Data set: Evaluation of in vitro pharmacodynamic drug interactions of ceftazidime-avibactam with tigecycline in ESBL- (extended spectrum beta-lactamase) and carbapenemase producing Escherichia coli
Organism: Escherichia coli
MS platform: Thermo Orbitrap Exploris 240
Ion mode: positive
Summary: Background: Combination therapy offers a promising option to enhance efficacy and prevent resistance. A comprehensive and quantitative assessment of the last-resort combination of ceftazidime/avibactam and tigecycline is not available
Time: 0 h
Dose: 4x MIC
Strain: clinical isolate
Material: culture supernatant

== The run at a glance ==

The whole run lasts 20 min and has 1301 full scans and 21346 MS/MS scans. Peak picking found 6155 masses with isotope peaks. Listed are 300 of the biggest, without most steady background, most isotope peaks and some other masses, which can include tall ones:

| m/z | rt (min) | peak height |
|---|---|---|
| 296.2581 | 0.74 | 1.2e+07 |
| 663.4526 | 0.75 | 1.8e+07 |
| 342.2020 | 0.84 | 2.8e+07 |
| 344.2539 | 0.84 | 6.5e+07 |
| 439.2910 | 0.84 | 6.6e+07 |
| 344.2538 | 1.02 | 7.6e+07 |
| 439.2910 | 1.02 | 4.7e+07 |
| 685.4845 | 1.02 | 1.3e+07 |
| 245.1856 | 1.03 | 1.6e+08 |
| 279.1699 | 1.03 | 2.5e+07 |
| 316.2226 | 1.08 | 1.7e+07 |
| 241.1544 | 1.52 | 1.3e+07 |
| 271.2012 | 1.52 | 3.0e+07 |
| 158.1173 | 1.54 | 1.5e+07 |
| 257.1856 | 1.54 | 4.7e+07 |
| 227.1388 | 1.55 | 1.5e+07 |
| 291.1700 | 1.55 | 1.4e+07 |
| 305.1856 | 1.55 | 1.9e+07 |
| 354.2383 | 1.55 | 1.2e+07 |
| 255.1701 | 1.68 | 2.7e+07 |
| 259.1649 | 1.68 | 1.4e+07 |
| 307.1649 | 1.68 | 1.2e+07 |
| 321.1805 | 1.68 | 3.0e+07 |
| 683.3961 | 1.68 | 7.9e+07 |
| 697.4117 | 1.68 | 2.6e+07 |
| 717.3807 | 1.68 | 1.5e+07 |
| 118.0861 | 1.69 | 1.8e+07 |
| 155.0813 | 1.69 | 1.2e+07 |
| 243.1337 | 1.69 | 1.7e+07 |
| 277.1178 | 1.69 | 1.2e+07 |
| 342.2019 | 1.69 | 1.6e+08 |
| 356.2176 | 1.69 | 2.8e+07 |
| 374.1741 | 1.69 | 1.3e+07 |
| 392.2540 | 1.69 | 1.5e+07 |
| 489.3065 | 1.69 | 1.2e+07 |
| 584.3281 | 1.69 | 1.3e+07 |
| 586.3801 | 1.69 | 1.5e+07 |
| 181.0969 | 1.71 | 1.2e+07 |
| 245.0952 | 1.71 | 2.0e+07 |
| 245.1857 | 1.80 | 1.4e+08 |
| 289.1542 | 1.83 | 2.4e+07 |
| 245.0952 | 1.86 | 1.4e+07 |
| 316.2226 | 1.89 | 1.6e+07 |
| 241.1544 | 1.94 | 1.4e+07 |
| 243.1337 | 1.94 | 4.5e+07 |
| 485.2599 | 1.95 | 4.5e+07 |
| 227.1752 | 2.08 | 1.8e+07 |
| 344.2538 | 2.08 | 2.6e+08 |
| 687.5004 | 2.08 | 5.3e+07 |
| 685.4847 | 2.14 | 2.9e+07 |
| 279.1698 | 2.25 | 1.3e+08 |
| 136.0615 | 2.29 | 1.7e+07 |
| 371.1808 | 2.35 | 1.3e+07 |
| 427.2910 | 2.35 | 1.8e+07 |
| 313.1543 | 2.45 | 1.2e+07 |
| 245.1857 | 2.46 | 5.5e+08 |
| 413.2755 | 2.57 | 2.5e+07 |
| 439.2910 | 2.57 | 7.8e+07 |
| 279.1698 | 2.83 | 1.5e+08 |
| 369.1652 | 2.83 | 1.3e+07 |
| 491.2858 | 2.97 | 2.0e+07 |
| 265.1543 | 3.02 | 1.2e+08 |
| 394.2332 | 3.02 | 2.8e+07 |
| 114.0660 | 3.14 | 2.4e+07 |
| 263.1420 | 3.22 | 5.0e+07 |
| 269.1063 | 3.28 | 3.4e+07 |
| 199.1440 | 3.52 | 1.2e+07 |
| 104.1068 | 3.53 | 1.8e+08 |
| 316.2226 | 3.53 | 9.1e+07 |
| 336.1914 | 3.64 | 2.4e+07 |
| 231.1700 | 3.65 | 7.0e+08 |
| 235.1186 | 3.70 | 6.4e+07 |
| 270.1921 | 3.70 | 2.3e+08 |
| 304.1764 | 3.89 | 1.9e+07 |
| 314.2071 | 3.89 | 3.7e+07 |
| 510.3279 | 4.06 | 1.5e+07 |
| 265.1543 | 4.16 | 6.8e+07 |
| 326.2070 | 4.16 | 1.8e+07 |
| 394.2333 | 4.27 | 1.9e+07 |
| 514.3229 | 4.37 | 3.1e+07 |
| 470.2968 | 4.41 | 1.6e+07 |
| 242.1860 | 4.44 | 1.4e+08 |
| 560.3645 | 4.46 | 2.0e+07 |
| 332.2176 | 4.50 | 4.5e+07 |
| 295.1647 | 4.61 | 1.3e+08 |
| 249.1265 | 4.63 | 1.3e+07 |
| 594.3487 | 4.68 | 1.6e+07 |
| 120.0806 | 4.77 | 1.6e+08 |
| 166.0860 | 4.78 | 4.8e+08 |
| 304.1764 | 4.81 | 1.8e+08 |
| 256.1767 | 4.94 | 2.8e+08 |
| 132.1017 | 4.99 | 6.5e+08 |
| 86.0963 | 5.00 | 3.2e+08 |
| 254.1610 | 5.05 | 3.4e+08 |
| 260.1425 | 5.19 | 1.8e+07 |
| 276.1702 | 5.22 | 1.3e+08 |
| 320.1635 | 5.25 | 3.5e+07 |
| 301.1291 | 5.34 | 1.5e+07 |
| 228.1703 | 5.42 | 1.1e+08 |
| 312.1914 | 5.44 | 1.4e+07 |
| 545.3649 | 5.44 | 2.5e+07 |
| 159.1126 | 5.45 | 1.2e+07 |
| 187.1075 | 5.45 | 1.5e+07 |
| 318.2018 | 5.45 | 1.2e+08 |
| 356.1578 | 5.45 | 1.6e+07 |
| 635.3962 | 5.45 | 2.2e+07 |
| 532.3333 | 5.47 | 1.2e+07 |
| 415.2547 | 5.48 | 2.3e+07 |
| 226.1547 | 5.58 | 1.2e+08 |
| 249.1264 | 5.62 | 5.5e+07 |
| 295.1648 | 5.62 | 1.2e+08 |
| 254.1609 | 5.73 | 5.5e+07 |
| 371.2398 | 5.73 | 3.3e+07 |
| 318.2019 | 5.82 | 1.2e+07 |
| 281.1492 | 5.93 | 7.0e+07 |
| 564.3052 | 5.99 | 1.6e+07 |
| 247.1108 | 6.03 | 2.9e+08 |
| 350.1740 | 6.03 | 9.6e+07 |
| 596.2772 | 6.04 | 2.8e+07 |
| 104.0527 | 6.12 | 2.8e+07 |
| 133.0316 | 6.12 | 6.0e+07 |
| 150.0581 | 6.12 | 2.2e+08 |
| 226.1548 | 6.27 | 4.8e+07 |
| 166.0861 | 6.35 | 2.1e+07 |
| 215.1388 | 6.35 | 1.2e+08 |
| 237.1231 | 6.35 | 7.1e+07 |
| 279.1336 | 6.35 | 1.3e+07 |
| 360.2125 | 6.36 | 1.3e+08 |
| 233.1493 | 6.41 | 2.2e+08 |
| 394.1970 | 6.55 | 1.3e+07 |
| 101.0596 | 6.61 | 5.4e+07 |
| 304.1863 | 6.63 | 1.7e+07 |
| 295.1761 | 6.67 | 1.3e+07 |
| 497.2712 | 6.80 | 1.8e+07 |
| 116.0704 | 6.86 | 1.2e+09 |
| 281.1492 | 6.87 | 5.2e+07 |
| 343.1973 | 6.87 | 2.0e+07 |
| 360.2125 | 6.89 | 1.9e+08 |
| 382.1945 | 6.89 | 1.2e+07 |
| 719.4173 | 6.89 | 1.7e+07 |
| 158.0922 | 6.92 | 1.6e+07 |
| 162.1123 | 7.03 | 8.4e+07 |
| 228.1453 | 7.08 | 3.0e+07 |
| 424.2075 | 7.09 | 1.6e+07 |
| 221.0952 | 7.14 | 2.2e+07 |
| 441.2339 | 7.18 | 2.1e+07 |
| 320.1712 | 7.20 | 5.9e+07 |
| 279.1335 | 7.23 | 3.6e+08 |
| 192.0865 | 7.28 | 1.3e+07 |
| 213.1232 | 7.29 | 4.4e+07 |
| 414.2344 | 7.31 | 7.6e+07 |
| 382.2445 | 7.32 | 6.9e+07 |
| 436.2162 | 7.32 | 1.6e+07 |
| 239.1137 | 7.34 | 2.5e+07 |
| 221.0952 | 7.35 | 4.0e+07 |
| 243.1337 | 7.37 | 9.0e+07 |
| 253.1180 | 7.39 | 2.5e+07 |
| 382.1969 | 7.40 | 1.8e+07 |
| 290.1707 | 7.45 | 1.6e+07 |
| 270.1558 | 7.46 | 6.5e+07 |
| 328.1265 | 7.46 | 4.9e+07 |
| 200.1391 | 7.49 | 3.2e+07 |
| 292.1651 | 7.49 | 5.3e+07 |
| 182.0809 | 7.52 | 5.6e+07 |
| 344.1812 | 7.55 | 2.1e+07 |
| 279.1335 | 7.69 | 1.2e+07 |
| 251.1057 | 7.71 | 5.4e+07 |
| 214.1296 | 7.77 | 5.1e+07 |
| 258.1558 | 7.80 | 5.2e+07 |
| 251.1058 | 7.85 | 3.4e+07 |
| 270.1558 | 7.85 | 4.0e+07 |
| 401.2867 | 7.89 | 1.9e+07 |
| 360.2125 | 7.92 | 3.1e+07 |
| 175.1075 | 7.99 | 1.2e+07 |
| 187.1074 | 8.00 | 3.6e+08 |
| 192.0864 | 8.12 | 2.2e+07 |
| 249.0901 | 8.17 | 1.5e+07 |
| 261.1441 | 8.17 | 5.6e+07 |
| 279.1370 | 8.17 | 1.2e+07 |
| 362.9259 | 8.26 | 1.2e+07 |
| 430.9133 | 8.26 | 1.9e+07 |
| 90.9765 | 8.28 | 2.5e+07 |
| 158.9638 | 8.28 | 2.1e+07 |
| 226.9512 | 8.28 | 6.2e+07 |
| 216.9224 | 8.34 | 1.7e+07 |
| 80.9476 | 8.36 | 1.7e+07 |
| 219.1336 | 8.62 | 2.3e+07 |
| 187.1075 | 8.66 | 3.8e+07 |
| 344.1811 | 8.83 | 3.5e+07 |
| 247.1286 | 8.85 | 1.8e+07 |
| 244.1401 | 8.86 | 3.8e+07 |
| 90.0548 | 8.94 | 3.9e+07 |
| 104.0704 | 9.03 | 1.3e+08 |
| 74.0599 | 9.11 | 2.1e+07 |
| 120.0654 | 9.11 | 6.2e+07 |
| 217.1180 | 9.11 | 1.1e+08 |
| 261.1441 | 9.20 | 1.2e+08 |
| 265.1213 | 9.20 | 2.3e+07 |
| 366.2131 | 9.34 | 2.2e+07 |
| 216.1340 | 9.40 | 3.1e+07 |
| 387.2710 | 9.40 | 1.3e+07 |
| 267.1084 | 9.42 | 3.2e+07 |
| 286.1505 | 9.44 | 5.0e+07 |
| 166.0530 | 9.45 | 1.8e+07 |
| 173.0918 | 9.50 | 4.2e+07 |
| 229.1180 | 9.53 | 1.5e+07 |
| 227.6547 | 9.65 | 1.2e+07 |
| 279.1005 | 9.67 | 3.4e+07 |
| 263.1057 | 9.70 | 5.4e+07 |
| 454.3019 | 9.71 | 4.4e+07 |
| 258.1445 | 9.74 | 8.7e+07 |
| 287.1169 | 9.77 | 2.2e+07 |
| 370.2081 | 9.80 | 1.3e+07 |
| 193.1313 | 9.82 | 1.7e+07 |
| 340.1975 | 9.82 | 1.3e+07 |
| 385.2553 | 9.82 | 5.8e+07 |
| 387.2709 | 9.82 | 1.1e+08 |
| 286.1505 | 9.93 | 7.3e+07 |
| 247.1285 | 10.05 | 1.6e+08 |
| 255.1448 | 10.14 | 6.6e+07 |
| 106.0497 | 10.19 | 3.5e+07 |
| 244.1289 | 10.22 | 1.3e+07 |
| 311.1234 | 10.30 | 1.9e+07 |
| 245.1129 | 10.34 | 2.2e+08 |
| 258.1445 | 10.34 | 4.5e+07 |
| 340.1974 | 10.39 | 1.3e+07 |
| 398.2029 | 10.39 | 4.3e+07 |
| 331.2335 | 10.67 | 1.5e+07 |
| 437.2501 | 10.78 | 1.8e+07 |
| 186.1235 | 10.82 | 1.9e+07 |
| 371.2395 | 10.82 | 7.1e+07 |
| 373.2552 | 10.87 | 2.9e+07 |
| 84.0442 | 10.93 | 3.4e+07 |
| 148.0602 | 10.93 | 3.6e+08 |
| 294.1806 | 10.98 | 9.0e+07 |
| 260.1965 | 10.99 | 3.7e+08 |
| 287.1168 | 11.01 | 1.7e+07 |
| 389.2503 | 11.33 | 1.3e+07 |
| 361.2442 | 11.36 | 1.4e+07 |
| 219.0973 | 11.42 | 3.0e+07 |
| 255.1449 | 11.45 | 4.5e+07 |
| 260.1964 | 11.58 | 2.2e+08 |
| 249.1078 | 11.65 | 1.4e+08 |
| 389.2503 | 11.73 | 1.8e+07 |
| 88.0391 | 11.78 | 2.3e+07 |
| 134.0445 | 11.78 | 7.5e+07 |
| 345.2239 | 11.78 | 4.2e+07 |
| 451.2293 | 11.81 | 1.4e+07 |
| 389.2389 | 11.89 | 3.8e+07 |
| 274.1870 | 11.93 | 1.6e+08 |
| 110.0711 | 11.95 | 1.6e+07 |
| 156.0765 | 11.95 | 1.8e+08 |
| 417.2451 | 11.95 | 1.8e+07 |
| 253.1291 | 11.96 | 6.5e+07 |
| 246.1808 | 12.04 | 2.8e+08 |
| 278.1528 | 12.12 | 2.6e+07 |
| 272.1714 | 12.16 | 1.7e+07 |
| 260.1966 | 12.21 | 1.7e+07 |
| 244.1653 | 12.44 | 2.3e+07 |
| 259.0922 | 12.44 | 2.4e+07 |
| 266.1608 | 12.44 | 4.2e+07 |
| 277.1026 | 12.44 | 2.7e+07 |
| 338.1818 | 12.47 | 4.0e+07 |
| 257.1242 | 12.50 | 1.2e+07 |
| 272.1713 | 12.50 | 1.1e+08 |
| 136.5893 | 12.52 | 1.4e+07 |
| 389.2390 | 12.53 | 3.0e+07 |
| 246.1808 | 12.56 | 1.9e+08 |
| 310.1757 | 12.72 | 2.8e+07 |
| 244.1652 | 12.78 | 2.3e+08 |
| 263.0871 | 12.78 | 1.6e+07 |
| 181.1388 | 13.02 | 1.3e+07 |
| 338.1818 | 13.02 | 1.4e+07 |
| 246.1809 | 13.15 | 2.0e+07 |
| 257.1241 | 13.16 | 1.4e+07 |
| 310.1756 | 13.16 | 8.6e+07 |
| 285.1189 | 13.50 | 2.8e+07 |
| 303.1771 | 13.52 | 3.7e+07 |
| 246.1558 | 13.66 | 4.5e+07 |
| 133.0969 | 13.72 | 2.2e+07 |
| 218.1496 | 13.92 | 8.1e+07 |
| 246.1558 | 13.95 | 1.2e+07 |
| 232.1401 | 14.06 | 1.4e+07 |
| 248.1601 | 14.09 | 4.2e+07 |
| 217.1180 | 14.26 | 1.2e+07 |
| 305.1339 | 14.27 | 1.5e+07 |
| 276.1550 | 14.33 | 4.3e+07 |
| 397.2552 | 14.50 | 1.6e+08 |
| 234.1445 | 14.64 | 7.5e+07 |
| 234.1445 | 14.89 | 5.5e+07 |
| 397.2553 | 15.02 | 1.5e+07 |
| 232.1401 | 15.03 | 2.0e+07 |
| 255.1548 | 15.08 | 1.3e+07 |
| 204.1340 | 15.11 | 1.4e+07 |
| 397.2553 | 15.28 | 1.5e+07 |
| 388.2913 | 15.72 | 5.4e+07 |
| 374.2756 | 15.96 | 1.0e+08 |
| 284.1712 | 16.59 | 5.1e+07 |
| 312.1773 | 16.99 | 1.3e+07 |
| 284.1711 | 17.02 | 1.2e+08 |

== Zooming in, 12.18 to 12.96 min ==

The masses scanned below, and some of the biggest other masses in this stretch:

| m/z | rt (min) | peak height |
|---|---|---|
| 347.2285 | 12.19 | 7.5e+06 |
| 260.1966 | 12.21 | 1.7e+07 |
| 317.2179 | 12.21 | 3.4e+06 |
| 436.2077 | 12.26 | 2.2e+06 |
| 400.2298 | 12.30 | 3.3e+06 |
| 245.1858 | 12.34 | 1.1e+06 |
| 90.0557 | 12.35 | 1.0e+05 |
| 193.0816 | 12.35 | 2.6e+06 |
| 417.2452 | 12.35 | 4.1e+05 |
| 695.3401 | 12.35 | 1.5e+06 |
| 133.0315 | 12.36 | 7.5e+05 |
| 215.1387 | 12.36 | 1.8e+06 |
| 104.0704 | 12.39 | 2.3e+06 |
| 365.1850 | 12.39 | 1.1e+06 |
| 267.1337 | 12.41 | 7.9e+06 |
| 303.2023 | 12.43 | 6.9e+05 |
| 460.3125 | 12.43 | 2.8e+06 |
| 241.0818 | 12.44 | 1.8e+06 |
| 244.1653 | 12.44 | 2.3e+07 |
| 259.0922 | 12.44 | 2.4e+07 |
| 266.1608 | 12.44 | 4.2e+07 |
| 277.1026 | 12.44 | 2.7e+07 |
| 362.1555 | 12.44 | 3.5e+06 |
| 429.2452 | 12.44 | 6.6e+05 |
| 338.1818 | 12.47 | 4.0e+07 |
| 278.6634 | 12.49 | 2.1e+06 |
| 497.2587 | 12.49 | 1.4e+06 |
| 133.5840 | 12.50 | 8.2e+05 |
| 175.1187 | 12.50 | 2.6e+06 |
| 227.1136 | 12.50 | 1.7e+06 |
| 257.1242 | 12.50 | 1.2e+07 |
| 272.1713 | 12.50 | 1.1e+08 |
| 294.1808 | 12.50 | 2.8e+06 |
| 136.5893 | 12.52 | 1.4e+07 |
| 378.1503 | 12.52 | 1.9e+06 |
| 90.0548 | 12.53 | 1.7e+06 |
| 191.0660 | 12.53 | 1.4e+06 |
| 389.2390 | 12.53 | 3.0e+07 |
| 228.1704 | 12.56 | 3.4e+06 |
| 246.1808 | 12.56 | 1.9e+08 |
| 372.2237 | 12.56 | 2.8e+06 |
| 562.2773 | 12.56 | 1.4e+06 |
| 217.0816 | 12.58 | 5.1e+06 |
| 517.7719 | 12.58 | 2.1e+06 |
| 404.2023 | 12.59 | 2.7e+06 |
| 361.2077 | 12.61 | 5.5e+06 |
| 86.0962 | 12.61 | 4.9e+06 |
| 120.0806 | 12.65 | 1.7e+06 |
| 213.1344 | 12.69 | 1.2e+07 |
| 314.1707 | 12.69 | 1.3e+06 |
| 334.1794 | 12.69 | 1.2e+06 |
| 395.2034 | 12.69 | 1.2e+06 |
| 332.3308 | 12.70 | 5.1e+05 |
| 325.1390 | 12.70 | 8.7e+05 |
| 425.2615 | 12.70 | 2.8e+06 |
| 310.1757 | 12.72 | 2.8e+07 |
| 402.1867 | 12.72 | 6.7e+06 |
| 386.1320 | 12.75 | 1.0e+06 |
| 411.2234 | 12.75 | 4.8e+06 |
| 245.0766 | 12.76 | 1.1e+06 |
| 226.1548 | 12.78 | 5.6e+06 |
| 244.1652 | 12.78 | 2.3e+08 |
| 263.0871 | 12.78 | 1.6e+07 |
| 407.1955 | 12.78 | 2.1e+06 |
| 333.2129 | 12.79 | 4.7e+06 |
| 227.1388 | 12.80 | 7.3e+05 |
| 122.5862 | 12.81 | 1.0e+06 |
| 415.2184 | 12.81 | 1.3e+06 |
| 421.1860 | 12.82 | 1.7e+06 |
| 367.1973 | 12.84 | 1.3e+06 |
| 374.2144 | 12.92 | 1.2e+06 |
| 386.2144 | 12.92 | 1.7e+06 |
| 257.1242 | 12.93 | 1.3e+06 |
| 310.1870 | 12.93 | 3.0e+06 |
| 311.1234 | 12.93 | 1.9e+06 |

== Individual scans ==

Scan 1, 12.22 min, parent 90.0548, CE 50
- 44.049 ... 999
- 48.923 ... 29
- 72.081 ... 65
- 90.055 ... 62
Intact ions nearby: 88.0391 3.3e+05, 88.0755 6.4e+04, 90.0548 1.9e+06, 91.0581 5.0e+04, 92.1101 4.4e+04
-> Precursor loses CH2O2 to 44.049. Ion C3H8NO2+, likely [M+H]+ of C3H7NO2; structure open. Confidence 0.80.

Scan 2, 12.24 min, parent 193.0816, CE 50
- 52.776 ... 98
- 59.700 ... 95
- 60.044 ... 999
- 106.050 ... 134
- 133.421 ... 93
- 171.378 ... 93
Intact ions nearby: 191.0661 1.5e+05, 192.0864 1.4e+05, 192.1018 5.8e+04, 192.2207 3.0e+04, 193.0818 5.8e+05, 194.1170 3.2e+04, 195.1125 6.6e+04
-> Tentatively H-ser-ser-oh, NC(CO)C(=O)NC(CO)C(=O)O or a related isomer (C6H12N2O5, [M+H]+). Confidence 0.66. Likely class: Carboxylic acids and derivatives.

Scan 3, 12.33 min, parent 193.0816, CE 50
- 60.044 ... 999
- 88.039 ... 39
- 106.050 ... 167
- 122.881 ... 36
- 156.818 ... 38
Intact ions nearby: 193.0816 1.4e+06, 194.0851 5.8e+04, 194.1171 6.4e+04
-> Tentatively H-ser-ser-oh, NC(CO)C(=O)NC(CO)C(=O)O or a related isomer (C6H12N2O5, [M+H]+). Confidence 0.66.

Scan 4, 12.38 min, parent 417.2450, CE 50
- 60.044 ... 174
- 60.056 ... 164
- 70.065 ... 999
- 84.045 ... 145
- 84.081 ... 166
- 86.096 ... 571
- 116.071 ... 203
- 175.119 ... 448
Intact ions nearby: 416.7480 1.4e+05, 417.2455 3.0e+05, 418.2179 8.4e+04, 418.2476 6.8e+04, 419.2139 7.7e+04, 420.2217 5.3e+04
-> Tentatively Arg-Ile-Glu, CCC(C)C(NC(=O)C(N)CCCN=C(N)N)C(=O)NC(CCC(=O)O)C(=O)O or a related isomer (C17H32N6O6, [M+H]+). Confidence 0.50.

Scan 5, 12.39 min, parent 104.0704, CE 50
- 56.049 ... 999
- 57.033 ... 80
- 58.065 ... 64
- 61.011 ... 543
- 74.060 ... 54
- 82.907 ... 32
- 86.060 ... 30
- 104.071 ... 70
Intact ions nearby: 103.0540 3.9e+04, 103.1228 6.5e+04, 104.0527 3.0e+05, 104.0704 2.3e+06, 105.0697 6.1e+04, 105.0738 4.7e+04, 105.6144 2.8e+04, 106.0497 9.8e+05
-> Ion C4H10NO2+, likely [M+H]+ of C4H9NO2; structure open. Confidence 0.86.
Ranked candidates for C4H9NO2 [M+H]+:
- (3-aminooxetan-3-yl)methanol, NC1(CO)COC1: 11%
- something else: 89%

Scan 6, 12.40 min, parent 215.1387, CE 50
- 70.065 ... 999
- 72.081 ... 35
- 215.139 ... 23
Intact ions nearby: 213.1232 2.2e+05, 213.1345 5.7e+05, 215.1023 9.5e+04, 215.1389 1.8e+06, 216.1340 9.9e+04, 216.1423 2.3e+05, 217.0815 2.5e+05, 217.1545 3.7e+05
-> [M+H]+ of C10H18N2O3; probably H-Pro-Val-OH, CC(C)C(NC(=O)C1CCCN1)C(=O)O or a near isomer. Confidence 0.78. Likely class: Carboxylic acids and derivatives.

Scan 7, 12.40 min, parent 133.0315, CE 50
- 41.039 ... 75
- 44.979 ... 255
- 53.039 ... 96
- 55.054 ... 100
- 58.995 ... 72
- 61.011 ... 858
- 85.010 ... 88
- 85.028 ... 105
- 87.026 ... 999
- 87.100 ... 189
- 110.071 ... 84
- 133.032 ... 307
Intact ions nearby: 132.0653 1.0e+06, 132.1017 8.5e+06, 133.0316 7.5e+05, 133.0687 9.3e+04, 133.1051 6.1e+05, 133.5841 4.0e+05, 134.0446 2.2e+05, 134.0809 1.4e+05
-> Precursor loses CH2O2 to 87.026. Fragment formulas: 87.026 C4H7S+, 61.011 C2H5S+. Ion C5H9O2S+, likely [M+H]+ of C5H8O2S; structure open. Confidence 0.72. The spectrum may be mixed.
Ranked candidates for C5H8O2S [M+H]+:
- 3-methylsulfanyloxolan-2-one, CSC1CCOC1=O: 19%
- something else: 81%

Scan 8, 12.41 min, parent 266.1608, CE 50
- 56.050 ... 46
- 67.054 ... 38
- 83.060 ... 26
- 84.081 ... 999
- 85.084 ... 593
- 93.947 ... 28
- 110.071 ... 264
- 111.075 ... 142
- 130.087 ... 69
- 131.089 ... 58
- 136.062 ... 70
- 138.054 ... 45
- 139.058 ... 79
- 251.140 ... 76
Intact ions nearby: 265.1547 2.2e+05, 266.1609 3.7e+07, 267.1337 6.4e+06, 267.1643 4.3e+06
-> Tentative composition C12H20N5O2+. Confidence 0.51.

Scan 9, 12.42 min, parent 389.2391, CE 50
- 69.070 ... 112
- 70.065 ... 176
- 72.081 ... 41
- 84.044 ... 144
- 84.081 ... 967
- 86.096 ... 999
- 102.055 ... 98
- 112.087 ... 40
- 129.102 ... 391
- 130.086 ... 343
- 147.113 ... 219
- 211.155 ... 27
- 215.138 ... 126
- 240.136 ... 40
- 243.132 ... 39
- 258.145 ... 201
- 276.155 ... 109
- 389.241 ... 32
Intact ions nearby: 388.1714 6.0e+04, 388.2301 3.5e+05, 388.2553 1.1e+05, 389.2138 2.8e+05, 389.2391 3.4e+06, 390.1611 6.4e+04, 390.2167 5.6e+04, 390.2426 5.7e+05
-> Assigned ions: 86.096 C5H12N+, 84.081 C5H10N+. Tentatively glutamylleucyllysine, CC(C)CC(NC(=O)C(N)CCC(=O)O)C(=O)NC(CCCCN)C(=O)O or a related isomer (C17H32N4O6, [M+H]+). Confidence 0.52.
Ranked candidates for C17H32N4O6 [M+H]+:
- glutamylleucyllysine, CC(C)CC(NC(=O)C(N)CCC(=O)O)C(=O)NC(CCCCN)C(=O)O: 21%
- leucylglutamyllysine, CC(C)CC(N)C(=O)NC(CCC(=O)O)C(=O)NC(CCCCN)C(=O)O: 9%
- glutamylisoleucyllysine, CCC(C)C(NC(=O)C(N)CCC(=O)O)C(=O)NC(CCCCN)C(=O)O: 6%
- IEK, CCC(C)C(N)C(=O)NC(CCC(=O)O)C(=O)NC(CCCCN)C(=O)O: 4%
- something else: 60%

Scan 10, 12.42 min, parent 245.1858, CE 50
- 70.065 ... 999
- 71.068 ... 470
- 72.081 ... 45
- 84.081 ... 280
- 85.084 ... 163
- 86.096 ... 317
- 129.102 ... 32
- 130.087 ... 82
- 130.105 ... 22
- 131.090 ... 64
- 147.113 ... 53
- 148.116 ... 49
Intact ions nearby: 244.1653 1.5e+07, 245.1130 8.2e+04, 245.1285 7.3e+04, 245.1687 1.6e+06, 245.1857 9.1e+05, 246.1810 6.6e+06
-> Fragments: 86.096 C5H12N+, 70.065 C4H8N+. Ion C12H25N2O3+, likely [M+H]+ of C12H24N2O3; structure open. Confidence 0.73. The spectrum may be mixed.
Ranked candidates for C12H24N2O3 [M+H]+:
- 6-amino-2-(hexanoylamino)hexanoic acid, CCCCCC(=O)NC(CCCCN)C(=O)O: 11%
- Ornithine-C7:0, CCCCCCC(=O)NC(CCCN)C(=O)O: 5%
- something else: 84%

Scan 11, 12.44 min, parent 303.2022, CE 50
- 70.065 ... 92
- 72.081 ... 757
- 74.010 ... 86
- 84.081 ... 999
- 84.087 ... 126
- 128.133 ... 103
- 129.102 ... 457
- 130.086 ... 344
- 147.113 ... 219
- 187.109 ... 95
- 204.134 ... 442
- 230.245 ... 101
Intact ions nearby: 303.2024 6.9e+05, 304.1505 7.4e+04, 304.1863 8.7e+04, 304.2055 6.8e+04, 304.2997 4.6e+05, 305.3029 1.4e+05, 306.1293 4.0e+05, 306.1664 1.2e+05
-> Assigned product ions: 204.134 C8H18N3O3+, 129.102 C6H13N2O+, 84.081 C5H10N+, 72.081 C4H10N+. Tentatively valylglycyllysine, CC(C)C(N)C(=O)NCC(=O)NC(CCCCN)C(=O)O or a related isomer (C13H26N4O4, [M+H]+). Confidence 0.63.

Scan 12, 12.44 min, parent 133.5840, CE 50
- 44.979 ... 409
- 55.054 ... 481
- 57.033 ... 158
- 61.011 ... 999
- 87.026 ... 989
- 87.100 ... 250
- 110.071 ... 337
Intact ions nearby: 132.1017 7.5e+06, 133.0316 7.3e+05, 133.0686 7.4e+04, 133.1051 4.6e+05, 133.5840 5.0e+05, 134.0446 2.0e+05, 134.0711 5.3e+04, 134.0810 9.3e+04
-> No confident formula. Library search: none. The spectrum may be mixed.

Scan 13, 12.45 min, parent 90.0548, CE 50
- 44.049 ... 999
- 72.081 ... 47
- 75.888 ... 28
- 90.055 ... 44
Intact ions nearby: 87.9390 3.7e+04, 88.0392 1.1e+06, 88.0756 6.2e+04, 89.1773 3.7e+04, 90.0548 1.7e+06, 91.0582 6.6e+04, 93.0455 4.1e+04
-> Precursor loses CH2O2 to 44.049. Ion C3H8NO2+, likely [M+H]+ of C3H7NO2; structure open. Confidence 0.76.
Ranked candidates for C3H7NO2 [M+H]+:
- Alanine, CC(N)C(=O)O: 34%
- Sarcosine, CNCC(=O)O: 4%
- beta-Alanine, NCCC(=O)O: 4%
- something else: 58%

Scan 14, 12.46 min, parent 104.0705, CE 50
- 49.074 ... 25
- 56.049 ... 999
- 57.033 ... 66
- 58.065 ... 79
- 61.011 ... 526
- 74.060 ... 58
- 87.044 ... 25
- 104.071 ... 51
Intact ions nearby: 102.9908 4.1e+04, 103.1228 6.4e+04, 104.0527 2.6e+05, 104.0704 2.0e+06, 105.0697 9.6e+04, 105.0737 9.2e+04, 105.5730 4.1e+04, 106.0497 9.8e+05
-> Fragments: 74.060 C3H8NO+, 58.065 C3H8N+, 57.033 C3H5O+, 56.049 C3H6N+. Ion C4H10NO2+, likely [M+H]+ of C4H9NO2; structure open. Confidence 0.86.
Ranked candidates for C4H9NO2 [M+H]+:
- (3-aminooxetan-3-yl)methanol, NC1(CO)COC1: 11%
- something else: 89%

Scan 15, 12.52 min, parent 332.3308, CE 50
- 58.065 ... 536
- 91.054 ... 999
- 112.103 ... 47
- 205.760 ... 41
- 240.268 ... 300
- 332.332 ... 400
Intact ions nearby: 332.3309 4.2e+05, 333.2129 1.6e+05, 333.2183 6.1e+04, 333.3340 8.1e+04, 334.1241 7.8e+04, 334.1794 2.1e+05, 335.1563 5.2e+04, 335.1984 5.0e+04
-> Fragments: 91.054 C7H7+, 58.065 C3H8N+. Ion formula C23H42N+; adduct and structure open. Confidence 1.00.

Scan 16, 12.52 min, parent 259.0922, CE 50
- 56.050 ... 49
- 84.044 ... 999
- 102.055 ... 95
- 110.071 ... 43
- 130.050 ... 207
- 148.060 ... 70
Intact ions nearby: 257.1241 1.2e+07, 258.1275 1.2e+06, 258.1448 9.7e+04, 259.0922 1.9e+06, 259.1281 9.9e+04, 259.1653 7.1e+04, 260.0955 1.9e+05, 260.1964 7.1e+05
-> Peaks explained: 148.060 C5H10NO4+, 130.050 C5H8NO3+, 102.055 C4H8NO2+, 84.044 C4H6NO+. Ion formula C10H15N2O6+; adduct and structure open. Confidence 1.00.

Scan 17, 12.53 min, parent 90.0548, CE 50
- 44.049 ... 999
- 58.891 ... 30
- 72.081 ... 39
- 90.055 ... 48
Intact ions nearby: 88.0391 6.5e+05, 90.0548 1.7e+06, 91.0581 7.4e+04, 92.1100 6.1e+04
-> Ion formula C3H8NO2+; adduct and structure open. Confidence 1.00.
Ranked candidates for C3H7NO2 [M+H]+:
- Alanine, CC(N)C(=O)O: 5%
- Sarcosine, CNCC(=O)O: 5%
- beta-Alanine, NCCC(=O)O: 4%
- something else: 86%

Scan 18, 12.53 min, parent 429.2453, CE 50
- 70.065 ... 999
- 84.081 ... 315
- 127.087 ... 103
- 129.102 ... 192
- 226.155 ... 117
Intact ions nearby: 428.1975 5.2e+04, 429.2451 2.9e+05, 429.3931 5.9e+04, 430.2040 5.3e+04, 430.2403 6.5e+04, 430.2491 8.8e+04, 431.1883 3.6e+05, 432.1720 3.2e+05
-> Fragment formulas: 226.155 C11H20N3O2+, 129.102 C6H13N2O+, 127.087 C6H11N2O+, 84.081 C5H10N+, 70.065 C4H8N+. Ion C18H33N6O6+, likely [M+H]+ of C18H32N6O6; structure open. Confidence 1.00.

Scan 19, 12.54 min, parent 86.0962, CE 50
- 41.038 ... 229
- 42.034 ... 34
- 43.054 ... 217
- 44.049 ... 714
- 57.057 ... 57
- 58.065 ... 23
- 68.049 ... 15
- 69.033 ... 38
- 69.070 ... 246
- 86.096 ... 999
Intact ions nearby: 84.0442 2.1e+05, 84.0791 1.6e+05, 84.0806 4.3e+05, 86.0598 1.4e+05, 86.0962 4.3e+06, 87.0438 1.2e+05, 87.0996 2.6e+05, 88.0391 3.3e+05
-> Assigned product ions: 69.070 C5H9+, 44.049 C2H6N+, 41.038 C3H5+. Ion formula C5H12N+; adduct and structure open. May be an in-source fragment. Confidence 1.00.

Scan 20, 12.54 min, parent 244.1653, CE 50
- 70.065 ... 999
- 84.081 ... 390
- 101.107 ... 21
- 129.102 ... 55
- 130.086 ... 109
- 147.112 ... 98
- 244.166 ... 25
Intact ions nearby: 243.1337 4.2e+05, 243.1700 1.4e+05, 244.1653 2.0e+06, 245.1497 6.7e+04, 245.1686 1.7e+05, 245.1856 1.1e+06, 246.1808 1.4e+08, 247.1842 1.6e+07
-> Ion formula C11H22N3O3+; adduct and structure open. Confidence 1.00.

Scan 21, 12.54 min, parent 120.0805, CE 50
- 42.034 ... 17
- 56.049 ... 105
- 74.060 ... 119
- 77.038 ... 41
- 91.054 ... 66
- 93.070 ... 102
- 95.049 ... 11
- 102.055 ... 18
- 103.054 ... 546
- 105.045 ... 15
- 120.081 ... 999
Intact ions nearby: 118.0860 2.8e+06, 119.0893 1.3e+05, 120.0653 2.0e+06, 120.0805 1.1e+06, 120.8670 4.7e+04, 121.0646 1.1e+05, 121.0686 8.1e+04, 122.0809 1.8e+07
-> Assigned ions: 103.054 C8H7+, 93.070 C7H9+, 91.054 C7H7+, 77.038 C6H5+, 56.049 C3H6N+. Ion formula C8H10N+; adduct and structure open. May be an in-source fragment. Confidence 1.00.

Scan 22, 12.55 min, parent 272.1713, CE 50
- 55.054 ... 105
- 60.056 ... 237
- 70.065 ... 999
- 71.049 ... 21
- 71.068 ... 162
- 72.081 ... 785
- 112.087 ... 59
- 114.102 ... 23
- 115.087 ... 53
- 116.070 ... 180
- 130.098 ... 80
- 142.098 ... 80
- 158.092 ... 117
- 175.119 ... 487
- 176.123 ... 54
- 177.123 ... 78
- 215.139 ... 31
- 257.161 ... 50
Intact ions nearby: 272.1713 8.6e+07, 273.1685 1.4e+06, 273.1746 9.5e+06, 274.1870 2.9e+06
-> Fragments: 175.119 C6H15N4O2+, 116.070 C5H10NO2+, 72.081 C4H10N+, 70.065 C4H8N+. Ion C11H22N5O3+, likely [M+H]+ of C11H21N5O3; structure open. Confidence 0.99.

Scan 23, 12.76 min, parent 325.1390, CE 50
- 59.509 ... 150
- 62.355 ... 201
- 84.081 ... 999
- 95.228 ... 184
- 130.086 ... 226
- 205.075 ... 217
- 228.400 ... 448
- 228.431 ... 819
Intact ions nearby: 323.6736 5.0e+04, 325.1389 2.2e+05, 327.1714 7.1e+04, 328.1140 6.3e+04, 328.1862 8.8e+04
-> Tentative composition C15H21N2O6+. Much of the strong signal is not assigned to this ion.

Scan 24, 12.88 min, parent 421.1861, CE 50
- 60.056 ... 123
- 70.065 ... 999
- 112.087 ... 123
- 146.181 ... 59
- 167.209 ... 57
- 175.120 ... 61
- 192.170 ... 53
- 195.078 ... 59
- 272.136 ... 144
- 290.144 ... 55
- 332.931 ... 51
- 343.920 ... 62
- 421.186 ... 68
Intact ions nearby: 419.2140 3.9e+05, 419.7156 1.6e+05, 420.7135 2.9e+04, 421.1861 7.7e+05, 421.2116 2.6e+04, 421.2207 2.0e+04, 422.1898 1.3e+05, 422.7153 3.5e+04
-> Tentatively Arg-Asp-Met, CSCCC(NC(=O)C(CC(=O)O)NC(=O)C(N)CCCN=C(N)N)C(=O)O or a related isomer (C15H28N6O6S, [M+H]+). Confidence 0.56. Likely class: Polypeptides.

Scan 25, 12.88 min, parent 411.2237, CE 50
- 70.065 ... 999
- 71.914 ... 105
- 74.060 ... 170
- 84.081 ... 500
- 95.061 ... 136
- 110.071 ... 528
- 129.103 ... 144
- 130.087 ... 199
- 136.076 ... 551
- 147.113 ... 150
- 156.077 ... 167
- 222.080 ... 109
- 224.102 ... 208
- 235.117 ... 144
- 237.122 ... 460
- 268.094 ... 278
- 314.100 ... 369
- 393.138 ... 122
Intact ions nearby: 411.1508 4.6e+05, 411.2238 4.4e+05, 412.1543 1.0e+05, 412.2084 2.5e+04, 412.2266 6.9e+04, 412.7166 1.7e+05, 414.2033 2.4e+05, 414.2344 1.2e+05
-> Fragment formulas: 136.076 C8H10NO+, 110.071 C5H8N3+, 84.081 C5H10N+, 70.065 C4H8N+. Tentatively Thr-Tyr-Lys, CC(O)C(N)C(=O)NC(Cc1ccc(O)cc1)C(=O)NC(CCCCN)C(=O)O or a related isomer (C19H30N4O6, [M+H]+). Confidence 0.51. Likely class: Polypeptides. The spectrum may be mixed.

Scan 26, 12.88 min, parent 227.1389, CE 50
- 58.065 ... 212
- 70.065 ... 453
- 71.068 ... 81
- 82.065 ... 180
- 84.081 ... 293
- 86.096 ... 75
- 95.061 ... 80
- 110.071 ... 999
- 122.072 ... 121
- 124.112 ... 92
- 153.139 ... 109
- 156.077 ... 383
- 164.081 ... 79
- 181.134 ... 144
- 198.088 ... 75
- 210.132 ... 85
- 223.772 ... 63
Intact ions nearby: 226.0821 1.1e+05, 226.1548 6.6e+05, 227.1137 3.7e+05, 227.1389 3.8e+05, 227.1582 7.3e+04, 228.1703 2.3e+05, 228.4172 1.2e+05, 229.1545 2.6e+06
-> Assigned ions: 84.081 C5H10N+, 82.065 C5H8N+, 70.065 C4H8N+, 58.065 C3H8N+. Ion C11H19N2O3+, likely [M+H]+ of C11H18N2O3; structure open. Confidence 0.73. The spectrum may be mixed.

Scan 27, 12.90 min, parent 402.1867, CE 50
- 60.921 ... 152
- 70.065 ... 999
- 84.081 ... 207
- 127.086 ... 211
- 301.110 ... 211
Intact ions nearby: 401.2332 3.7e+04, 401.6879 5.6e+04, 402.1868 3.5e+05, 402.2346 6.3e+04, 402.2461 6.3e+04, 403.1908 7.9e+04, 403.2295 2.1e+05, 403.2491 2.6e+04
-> Low-mass fragments fit 127.086 C6H11N2O+, 84.081 C5H10N+, 70.065 C4H8N+. Commonly read as 84.081 (lysine or pipecolate immonium), 70.065 (proline immonium), though other structures fit. Candidate ion formulas, none certain: C17H28N3O8+, score 0.51. Top candidate: [M+H]+ of C17H27N3O8. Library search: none.

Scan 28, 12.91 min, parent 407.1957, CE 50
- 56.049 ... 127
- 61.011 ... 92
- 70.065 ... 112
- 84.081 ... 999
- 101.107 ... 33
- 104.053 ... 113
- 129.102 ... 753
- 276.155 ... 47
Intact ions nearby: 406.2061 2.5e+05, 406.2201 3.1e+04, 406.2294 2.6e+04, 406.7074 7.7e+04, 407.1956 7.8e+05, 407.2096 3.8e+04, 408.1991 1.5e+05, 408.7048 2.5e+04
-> Tentatively Lys-Glu-Met, CSCCC(NC(=O)C(CCC(=O)O)NC(=O)C(N)CCCCN)C(=O)O or a related isomer (C16H30N4O6S, [M+H]+). Confidence 0.61.

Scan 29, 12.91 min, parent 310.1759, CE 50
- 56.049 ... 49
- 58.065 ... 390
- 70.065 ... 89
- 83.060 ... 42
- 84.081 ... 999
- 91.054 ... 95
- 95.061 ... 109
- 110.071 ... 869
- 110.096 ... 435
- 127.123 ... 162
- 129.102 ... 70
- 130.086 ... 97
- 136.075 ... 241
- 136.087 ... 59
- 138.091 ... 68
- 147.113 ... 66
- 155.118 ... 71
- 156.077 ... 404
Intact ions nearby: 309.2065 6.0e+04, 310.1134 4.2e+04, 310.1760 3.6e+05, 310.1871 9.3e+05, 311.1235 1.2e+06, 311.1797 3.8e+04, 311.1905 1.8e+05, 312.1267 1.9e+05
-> Assigned product ions: 156.077 C6H10N3O2+, 110.096 C7H12N+, 110.071 C5H8N3+, 84.081 C5H10N+. Ion C15H24N3O4+, likely [M+H]+ of C15H23N3O4; structure open. Confidence 0.79. The spectrum may be mixed.

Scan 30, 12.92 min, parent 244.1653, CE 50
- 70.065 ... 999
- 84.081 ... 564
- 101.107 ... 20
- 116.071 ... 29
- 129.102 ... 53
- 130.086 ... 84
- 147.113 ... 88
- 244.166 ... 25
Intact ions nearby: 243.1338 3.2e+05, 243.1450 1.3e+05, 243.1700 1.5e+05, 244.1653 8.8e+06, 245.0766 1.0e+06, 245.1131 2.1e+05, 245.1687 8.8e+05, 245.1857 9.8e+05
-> Tentatively Lysylproline, NCCCCC(N)C(=O)N1CCCC1C(=O)O or a related isomer (C11H21N3O3, [M+H]+). Confidence 0.50.
Ranked candidates for C11H21N3O3 [M+H]+:
- Lysylproline, NCCCCC(N)C(=O)N1CCCC1C(=O)O: 17%
- prolyllysine, NCCCCC(NC(=O)C1CCCN1)C(=O)O: 14%
- something else: 69%

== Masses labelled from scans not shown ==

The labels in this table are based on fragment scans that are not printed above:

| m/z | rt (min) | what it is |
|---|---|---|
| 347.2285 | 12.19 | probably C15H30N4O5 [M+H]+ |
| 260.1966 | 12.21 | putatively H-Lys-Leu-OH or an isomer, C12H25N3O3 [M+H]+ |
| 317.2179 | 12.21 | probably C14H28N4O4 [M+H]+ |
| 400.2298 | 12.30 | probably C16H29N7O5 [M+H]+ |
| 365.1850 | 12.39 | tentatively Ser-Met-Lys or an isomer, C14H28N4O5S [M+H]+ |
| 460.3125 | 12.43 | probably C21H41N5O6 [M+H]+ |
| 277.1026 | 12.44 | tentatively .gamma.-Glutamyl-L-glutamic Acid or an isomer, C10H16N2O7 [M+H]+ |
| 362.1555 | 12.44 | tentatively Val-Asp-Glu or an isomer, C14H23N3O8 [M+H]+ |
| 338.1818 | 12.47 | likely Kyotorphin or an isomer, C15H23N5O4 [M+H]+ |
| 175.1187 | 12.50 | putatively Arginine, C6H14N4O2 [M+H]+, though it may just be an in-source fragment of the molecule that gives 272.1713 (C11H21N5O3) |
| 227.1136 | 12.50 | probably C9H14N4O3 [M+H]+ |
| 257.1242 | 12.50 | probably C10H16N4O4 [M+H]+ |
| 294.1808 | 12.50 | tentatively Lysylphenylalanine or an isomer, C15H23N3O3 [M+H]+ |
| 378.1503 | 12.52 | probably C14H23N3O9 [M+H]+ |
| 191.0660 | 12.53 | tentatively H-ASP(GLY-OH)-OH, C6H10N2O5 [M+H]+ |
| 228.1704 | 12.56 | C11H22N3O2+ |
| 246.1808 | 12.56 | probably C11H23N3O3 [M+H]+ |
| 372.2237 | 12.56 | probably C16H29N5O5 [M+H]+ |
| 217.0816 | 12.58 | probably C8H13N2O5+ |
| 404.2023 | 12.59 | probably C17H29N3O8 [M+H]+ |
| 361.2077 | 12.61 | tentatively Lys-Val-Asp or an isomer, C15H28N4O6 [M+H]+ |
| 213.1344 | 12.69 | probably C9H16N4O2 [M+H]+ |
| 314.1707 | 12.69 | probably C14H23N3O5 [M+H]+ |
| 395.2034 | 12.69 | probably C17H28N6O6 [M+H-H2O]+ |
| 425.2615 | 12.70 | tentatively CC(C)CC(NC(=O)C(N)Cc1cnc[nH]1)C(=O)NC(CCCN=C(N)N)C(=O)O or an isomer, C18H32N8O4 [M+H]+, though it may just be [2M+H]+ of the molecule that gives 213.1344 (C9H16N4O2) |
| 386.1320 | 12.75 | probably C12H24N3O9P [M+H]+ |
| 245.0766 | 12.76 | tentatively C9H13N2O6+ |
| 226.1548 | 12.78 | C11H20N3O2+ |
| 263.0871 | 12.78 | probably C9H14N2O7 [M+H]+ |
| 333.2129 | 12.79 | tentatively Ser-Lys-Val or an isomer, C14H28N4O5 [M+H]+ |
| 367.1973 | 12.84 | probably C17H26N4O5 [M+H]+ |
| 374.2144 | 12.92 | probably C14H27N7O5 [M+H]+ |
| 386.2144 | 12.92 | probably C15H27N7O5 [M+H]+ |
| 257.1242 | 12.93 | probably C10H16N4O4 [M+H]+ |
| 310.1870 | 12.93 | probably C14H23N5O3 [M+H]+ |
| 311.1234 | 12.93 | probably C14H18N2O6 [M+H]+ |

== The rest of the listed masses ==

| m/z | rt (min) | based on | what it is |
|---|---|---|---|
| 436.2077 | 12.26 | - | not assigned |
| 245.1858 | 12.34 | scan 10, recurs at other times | probably C12H24N2O3 [M+H]+ (the spectrum may be mixed) (perhaps background, or a peak's tail) |
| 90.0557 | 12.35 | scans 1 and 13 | probably C3H7NO2 [M+H]+ |
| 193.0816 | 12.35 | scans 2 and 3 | tentatively H-ser-ser-oh or an isomer, C6H12N2O5 [M+H]+ |
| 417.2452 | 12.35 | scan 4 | tentatively Arg-Ile-Glu or an isomer, C17H32N6O6 [M+H]+ |
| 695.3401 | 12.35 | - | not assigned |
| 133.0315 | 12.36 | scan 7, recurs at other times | probably C5H8O2S [M+H]+ (the spectrum may be mixed) (perhaps background, or a peak's tail) |
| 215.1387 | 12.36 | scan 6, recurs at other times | likely H-Pro-Val-OH or an isomer, C10H18N2O3 [M+H]+ (perhaps background, or a peak's tail) |
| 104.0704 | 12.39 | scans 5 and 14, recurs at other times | probably C4H9NO2 [M+H]+ (perhaps background, or a peak's tail) |
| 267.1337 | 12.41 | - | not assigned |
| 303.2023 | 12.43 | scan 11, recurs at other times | tentatively valylglycyllysine or an isomer, C13H26N4O4 [M+H]+ (perhaps background, or a peak's tail) |
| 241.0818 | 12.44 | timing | probably [M+H-2H2O]+ of the molecule that gives 277.1026 (tentatively .gamma.-Glutamyl-L-glutamic Acid or an isomer) |
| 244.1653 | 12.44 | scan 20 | C11H22N3O3+ |
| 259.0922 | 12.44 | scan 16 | C10H15N2O6+ |
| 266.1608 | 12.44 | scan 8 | tentatively C12H20N5O2+ |
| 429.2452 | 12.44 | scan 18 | probably C18H32N6O6 [M+H]+ |
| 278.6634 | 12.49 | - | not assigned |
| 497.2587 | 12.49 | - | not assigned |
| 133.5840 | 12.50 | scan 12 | not assigned |
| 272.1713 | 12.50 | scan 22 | probably C11H21N5O3 [M+H]+ |
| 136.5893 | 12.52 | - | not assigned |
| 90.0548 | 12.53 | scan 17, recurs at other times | C3H8NO2+ (perhaps background, or a peak's tail) |
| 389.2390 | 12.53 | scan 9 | tentatively glutamylleucyllysine or an isomer, C17H32N4O6 [M+H]+ |
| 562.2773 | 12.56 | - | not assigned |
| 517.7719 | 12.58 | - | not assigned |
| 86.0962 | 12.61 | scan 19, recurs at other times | C5H12N+ (perhaps background, or a peak's tail) |
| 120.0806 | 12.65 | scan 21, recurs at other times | C8H10N+ (perhaps background, or a peak's tail) |
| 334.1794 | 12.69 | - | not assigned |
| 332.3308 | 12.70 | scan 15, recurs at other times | C23H42N+ (perhaps background, or a peak's tail) |
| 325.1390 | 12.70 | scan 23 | tentatively C15H21N2O6+ (the spectrum may be mixed) |
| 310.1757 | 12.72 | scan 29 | probably C15H23N3O4 [M+H]+ (the spectrum may be mixed) |
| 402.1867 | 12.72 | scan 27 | not assigned |
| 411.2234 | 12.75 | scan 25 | tentatively Thr-Tyr-Lys or an isomer, C19H30N4O6 [M+H]+ (the spectrum may be mixed) |
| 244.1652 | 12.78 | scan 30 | tentatively Lysylproline or an isomer, C11H21N3O3 [M+H]+ |
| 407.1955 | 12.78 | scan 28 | tentatively Lys-Glu-Met or an isomer, C16H30N4O6S [M+H]+ |
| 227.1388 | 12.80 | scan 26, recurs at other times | probably C11H18N2O3 [M+H]+ (the spectrum may be mixed) (perhaps background, or a peak's tail) |
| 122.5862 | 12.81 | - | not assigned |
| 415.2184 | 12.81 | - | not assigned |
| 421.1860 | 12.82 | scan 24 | tentatively Arg-Asp-Met or an isomer, C15H28N6O6S [M+H]+ |

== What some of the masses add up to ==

- At 12.44 min, 2 masses probably come from one molecule, tentatively .gamma.-Glutamyl-L-glutamic Acid or an isomer (C10H16N2O7): 277.1026 [M+H]+ and 241.0818 [M+H-2H2O]+.